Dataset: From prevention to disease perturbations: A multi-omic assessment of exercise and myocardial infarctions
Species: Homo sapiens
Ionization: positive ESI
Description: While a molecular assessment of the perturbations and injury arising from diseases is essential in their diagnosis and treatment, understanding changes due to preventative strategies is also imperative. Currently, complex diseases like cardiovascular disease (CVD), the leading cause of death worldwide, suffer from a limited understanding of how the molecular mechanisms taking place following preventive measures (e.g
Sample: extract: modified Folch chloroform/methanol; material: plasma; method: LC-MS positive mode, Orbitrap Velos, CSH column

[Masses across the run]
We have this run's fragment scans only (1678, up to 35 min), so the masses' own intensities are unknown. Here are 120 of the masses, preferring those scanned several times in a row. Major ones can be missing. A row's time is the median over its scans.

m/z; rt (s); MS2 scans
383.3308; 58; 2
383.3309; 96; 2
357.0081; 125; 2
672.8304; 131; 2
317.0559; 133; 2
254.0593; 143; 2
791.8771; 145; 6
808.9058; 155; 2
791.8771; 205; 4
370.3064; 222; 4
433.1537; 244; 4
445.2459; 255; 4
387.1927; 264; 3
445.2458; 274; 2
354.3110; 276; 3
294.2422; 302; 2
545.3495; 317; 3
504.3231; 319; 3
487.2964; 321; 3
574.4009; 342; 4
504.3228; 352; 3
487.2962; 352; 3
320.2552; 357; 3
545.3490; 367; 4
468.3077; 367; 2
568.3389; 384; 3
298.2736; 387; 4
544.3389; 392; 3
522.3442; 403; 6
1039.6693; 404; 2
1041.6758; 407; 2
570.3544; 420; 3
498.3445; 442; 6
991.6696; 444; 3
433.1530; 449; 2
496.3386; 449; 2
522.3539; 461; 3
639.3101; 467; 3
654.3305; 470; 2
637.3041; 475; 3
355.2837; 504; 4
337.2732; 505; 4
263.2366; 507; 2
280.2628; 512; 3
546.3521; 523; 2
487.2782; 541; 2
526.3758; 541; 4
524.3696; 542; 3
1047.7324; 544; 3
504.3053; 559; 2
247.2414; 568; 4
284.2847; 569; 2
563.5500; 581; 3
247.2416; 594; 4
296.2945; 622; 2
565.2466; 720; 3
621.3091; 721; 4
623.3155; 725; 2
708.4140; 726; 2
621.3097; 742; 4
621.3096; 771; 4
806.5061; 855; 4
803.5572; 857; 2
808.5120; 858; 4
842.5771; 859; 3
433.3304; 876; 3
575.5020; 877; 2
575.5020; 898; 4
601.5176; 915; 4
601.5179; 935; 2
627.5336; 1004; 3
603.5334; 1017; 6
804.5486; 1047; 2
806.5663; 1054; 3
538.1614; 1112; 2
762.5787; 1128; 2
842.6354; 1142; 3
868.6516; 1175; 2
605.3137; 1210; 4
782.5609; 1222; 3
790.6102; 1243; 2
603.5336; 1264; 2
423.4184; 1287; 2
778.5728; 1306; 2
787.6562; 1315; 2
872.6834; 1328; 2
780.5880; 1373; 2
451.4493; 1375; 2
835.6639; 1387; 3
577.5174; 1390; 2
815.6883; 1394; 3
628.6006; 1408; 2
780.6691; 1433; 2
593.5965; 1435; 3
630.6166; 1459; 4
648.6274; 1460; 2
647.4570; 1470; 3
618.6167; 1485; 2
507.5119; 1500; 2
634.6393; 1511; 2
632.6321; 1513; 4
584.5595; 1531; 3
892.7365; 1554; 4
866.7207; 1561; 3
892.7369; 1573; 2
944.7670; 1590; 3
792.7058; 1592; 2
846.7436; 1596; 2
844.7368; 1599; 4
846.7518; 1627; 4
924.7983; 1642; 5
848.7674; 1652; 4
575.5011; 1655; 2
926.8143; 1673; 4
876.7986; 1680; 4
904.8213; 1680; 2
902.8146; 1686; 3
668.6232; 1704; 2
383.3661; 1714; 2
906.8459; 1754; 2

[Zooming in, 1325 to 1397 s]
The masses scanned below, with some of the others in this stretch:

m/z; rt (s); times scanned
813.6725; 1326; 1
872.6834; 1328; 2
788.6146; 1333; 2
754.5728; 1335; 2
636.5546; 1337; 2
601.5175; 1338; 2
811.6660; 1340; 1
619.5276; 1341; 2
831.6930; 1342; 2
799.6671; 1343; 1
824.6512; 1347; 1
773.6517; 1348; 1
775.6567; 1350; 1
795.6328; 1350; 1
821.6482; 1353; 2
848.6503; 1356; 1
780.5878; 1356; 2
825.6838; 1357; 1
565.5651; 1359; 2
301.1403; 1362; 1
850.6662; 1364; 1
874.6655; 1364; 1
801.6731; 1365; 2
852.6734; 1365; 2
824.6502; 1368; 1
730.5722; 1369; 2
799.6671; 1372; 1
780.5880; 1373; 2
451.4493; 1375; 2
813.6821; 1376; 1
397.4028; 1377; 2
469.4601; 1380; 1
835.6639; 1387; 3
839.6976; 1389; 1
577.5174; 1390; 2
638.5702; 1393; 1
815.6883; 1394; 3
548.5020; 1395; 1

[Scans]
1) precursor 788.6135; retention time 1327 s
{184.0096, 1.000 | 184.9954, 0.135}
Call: Ion formula probably C44H87NO8P+.

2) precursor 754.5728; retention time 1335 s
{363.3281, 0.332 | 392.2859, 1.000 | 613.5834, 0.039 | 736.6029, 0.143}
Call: Ion formula C43H81NO7P+; adduct and structure open. A better scan would help confirm this.

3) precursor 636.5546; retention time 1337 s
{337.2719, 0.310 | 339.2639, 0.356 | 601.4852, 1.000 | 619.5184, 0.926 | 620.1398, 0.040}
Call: Ion formula probably C39H74NO5+. Much of the strong signal is not assigned to this ion.

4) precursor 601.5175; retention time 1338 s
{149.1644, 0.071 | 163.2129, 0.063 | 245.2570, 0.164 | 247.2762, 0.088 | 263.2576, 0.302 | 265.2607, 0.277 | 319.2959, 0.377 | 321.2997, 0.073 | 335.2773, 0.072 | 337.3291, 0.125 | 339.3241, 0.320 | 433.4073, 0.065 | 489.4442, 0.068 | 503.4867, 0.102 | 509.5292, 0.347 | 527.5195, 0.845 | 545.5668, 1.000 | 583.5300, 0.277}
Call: Ion formula probably C39H69O4+. A better scan would help confirm this.

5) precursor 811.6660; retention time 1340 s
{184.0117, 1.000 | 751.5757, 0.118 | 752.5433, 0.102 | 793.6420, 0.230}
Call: Ion formula probably C47H92N2O6P+. A better scan would help confirm this.

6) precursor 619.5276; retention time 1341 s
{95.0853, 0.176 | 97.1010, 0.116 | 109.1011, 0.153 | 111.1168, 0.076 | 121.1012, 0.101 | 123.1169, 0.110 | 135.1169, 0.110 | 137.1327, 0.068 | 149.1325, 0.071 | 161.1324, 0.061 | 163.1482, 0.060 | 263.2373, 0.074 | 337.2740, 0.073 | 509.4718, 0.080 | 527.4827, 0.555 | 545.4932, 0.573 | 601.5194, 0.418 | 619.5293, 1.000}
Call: Ion C39H71O5+, likely [M+H]+ of C39H70O5; structure open.
Assigned peaks: m/z 619.5293 C39H71O5+ (precursor); m/z 601.5194 C39H69O4+ (H2O lost); m/z 545.4932 C36H65O3+ (C3H6O2 lost); m/z 527.4827 C36H63O2+ (C3H8O3 lost); m/z 509.4718 C36H61O+; m/z 337.2740 C21H37O3+; m/z 263.2373 C18H31O+; m/z 163.1482 C12H19+; m/z 161.1324 C12H17+; m/z 149.1325 C11H17+; m/z 137.1327 C10H17+; m/z 135.1169 C10H15+; m/z 123.1169 C9H15+; m/z 121.1012 C9H13+; m/z 111.1168 C8H15+; m/z 109.1011 C8H13+; m/z 97.1010 C7H13+; m/z 95.0853 C7H11+

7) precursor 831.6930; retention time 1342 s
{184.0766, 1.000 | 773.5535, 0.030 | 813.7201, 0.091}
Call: Ion C47H96N2O7P+, likely [M+H]+ of C47H95N2O7P; structure open.
Assigned peaks: m/z 184.0766 C12H10NO+

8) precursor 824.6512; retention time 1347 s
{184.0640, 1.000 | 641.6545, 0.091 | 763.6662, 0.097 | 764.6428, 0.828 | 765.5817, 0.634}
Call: Ion formula probably C48H91NO7P+. A better scan would help confirm this.
Assigned peaks: m/z 765.5817 C45H82O7P+ (C3H9N lost)

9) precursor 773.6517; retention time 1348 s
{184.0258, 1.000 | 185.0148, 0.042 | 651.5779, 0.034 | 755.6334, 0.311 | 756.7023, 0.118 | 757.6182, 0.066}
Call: Ion formula probably C44H90N2O6P+. A better scan would help confirm this.

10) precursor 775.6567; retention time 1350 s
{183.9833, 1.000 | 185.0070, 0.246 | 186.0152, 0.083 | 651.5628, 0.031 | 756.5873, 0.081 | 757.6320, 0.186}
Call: Ion formula probably C44H90N2O6P+. The selected precursor is its M+2 isotope peak.

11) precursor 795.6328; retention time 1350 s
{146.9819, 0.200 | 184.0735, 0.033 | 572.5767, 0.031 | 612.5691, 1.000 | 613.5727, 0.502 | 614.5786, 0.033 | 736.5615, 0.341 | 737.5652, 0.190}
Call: Ion C44H89N2NaO6P+, likely [M+Na]+ of C44H89N2O6P; structure open. Class: Sphingolipids.
Assigned peaks: m/z 736.5615 C41H80NNaO6P+ (C3H9N lost); m/z 146.9819 C2H5NaO4P+

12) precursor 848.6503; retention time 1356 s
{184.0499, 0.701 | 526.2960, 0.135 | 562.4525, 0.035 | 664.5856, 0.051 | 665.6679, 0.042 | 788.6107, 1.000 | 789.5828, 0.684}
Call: Ion formula probably C50H91NO7P+. A better scan would help confirm this.
Assigned peaks: m/z 789.5828 C47H82O7P+ (C3H9N lost); m/z 788.6107 C48H85O6P+•

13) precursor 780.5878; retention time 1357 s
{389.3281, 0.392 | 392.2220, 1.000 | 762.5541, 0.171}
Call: Ion formula probably C45H83NO7P+. Class: Glycerophospholipids. A better scan would help confirm this.
Assigned peaks: m/z 762.5541 C45H79O7P+•; m/z 392.2220 C25H30NO3+; m/z 389.3281 C25H43NO2+•

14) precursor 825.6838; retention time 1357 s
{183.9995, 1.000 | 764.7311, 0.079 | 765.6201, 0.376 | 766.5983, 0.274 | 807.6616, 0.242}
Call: Likely the lipid SM 43:3;O2 (C48H93N2O6P, [M+H]+). A better scan would help confirm this.
Assigned peaks: m/z 183.9995 C3H7NO6P+

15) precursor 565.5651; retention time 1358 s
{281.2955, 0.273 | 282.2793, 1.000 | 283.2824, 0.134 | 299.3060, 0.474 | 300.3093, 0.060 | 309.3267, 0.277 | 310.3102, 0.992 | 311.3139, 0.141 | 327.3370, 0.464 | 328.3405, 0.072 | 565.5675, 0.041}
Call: Likely N-[2-(hexadecanoylamino)ethyl]octadecanamide, CCCCCCCCCCCCCCCCCC(=O)NCCNC(=O)CCCCCCCCCCCCCCC or a close isomer (C36H72N2O2, [M+H]+). Class: Fatty Acyls.
Assigned peaks: m/z 565.5675 C36H73N2O2+ (precursor); m/z 327.3370 C20H43N2O+; m/z 310.3102 C20H40NO+; m/z 309.3267 C20H41N2+; m/z 299.3060 C18H39N2O+; m/z 282.2793 C18H36NO+; m/z 281.2955 C18H37N2+

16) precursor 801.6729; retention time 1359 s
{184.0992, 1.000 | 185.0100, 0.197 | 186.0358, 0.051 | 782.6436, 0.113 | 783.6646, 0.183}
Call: A weak lead: SM 41:2;O2, C46H91N2O6P, [M+H]+. The selected precursor is its M+2 isotope peak.

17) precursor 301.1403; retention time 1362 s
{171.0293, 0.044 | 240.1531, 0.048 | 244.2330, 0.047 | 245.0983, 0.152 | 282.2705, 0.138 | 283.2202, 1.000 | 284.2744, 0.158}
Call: Ion formula probably C16H22NaO4+. A better scan would help confirm this.

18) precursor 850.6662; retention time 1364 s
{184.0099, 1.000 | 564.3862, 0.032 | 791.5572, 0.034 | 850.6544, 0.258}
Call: Ion formula C50H93NO7P+; adduct and structure open. A better scan would help confirm this. Much of the strong signal is not assigned to this ion.

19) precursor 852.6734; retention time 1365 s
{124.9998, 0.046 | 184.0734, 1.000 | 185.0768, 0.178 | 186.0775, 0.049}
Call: Lipid PC O-42:5 (C50H92NO7P, [M+H]+); chains and positions are not fixed. The selected precursor is its M+2 isotope peak.

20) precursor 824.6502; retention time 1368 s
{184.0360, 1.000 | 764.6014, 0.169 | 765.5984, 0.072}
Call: Ion C48H91NO7P+, likely [M+H]+ of C48H90NO7P; structure open. A better scan would help confirm this.
Assigned peaks: m/z 184.0360 C4H11NO5P+

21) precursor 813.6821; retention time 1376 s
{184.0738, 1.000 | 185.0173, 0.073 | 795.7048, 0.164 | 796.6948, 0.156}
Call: Lipid SM 42:2;O2 (C47H93N2O6P, [M+H]+); chains and positions are not fixed.
Assigned peaks: m/z 184.0738 C5H15NO4P+

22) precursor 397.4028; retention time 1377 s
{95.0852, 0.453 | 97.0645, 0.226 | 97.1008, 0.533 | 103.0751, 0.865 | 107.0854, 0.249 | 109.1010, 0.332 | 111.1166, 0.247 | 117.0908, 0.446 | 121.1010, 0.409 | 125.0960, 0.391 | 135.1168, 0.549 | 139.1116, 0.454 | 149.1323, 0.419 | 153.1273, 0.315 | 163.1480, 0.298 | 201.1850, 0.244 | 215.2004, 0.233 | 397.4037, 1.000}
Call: Ion formula probably C26H53O2+.
Assigned peaks: m/z 397.4037 C26H53O2+ (precursor); m/z 215.2004 C13H27O2+ (C13H26 lost); m/z 201.1850 C12H25O2+ (C14H28 lost); m/z 163.1480 C12H19+; m/z 153.1273 C10H17O+; m/z 149.1323 C11H17+; m/z 139.1116 C9H15O+; m/z 135.1168 C10H15+; m/z 125.0960 C8H13O+; m/z 121.1010 C9H13+; m/z 117.0908 C6H13O2+; m/z 111.1166 C8H15+; m/z 109.1010 C8H13+; m/z 107.0854 C8H11+; m/z 103.0751 C5H11O2+; m/z 97.1008 C7H13+; m/z 97.0645 C6H9O+; m/z 95.0852 C7H11+

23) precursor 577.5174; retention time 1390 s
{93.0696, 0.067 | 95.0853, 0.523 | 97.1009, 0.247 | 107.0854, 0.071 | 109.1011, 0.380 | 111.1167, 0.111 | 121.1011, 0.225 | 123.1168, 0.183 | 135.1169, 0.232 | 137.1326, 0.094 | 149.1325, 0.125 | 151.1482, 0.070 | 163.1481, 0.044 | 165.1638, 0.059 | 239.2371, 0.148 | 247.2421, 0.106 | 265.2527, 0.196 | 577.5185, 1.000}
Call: Ion formula C37H69O4+; adduct and structure open. Class: Glycerolipids.
Assigned peaks: m/z 577.5185 C37H69O4+ (precursor); m/z 265.2527 C18H33O+; m/z 247.2421 C18H31+; m/z 239.2371 C16H31O+; m/z 165.1638 C12H21+; m/z 163.1481 C12H19+; m/z 151.1482 C11H19+; m/z 149.1325 C11H17+; m/z 137.1326 C10H17+; m/z 135.1169 C10H15+; m/z 123.1168 C9H15+; m/z 121.1011 C9H13+; m/z 111.1167 C8H15+; m/z 109.1011 C8H13+; m/z 107.0854 C8H11+; m/z 97.1009 C7H13+; m/z 95.0853 C7H11+; m/z 93.0696 C7H9+

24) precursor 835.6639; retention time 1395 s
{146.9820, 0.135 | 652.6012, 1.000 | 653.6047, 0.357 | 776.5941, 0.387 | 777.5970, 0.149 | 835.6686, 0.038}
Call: Ion C47H93N2NaO6P+, likely [M+Na]+ of C47H93N2O6P; structure open. Class: Sphingolipids.
Assigned peaks: m/z 835.6686 C47H93N2NaO6P+ (precursor); m/z 776.5941 C44H84NNaO6P+ (C3H9N lost); m/z 146.9820 C2H5NaO4P+

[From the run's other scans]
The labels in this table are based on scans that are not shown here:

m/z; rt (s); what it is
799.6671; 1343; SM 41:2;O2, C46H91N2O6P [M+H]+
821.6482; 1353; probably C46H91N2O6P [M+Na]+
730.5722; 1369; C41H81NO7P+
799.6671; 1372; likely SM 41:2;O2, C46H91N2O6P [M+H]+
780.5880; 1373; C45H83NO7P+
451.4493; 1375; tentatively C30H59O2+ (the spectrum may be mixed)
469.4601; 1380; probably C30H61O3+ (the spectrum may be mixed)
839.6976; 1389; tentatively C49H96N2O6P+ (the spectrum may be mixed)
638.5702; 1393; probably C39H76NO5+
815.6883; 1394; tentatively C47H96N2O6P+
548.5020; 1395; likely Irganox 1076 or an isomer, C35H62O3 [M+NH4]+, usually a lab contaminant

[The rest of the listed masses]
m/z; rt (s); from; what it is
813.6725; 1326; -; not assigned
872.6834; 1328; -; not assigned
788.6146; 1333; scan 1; tentatively C44H87NO8P+
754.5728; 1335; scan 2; probably C43H81NO7P+
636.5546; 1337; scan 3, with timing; probably [M+NH4]+ of the molecule that gives 619.5276 (C39H70O5)
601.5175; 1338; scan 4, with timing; probably [M+H-H2O]+ of the molecule that gives 619.5276 (C39H70O5)
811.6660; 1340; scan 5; tentatively C47H92N2O6P+
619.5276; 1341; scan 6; probably C39H70O5 [M+H]+
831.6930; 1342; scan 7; probably C47H95N2O7P [M+H]+
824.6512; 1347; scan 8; tentatively C48H91NO7P+
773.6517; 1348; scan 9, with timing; probably [M+H]+ of the molecule that gives 795.6328 (C44H89N2O6P)
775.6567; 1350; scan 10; perhaps an isotope peak of C44H90N2O6P+
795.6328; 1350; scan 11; probably C44H89N2O6P [M+Na]+
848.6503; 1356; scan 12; tentatively C50H91NO7P+
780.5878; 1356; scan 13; tentatively C45H83NO7P+
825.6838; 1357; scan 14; likely SM 43:3;O2, C48H93N2O6P [M+H]+
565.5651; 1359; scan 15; likely N-[2-(hexadecanoylamino)ethyl]octadecanamide or an isomer, C36H72N2O2 [M+H]+, usually a lab contaminant
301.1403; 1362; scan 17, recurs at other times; tentatively C16H22NaO4+ (perhaps background, or a peak's tail)
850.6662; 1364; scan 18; probably C50H93NO7P+ (the spectrum may be mixed)
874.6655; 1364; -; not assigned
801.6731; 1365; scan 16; perhaps an isotope peak of C46H92N2O6P+
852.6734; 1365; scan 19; perhaps an isotope peak of C50H93NO7P+
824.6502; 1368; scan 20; probably C48H90NO7P [M+H]+
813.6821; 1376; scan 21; SM 42:2;O2, C47H93N2O6P [M+H]+
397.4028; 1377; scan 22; tentatively C26H53O2+
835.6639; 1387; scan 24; probably C47H93N2O6P [M+Na]+
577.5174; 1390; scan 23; C37H69O4+

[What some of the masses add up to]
- At 1341 s, 3 masses probably come from one molecule, C39H70O5: 619.5276 [M+H]+, 636.5546 [M+NH4]+ and 601.5175 [M+H-H2O]+.
- At 1350 s, 2 masses probably come from one molecule, C44H89N2O6P: 795.6328 [M+Na]+ and 773.6517 [M+H]+.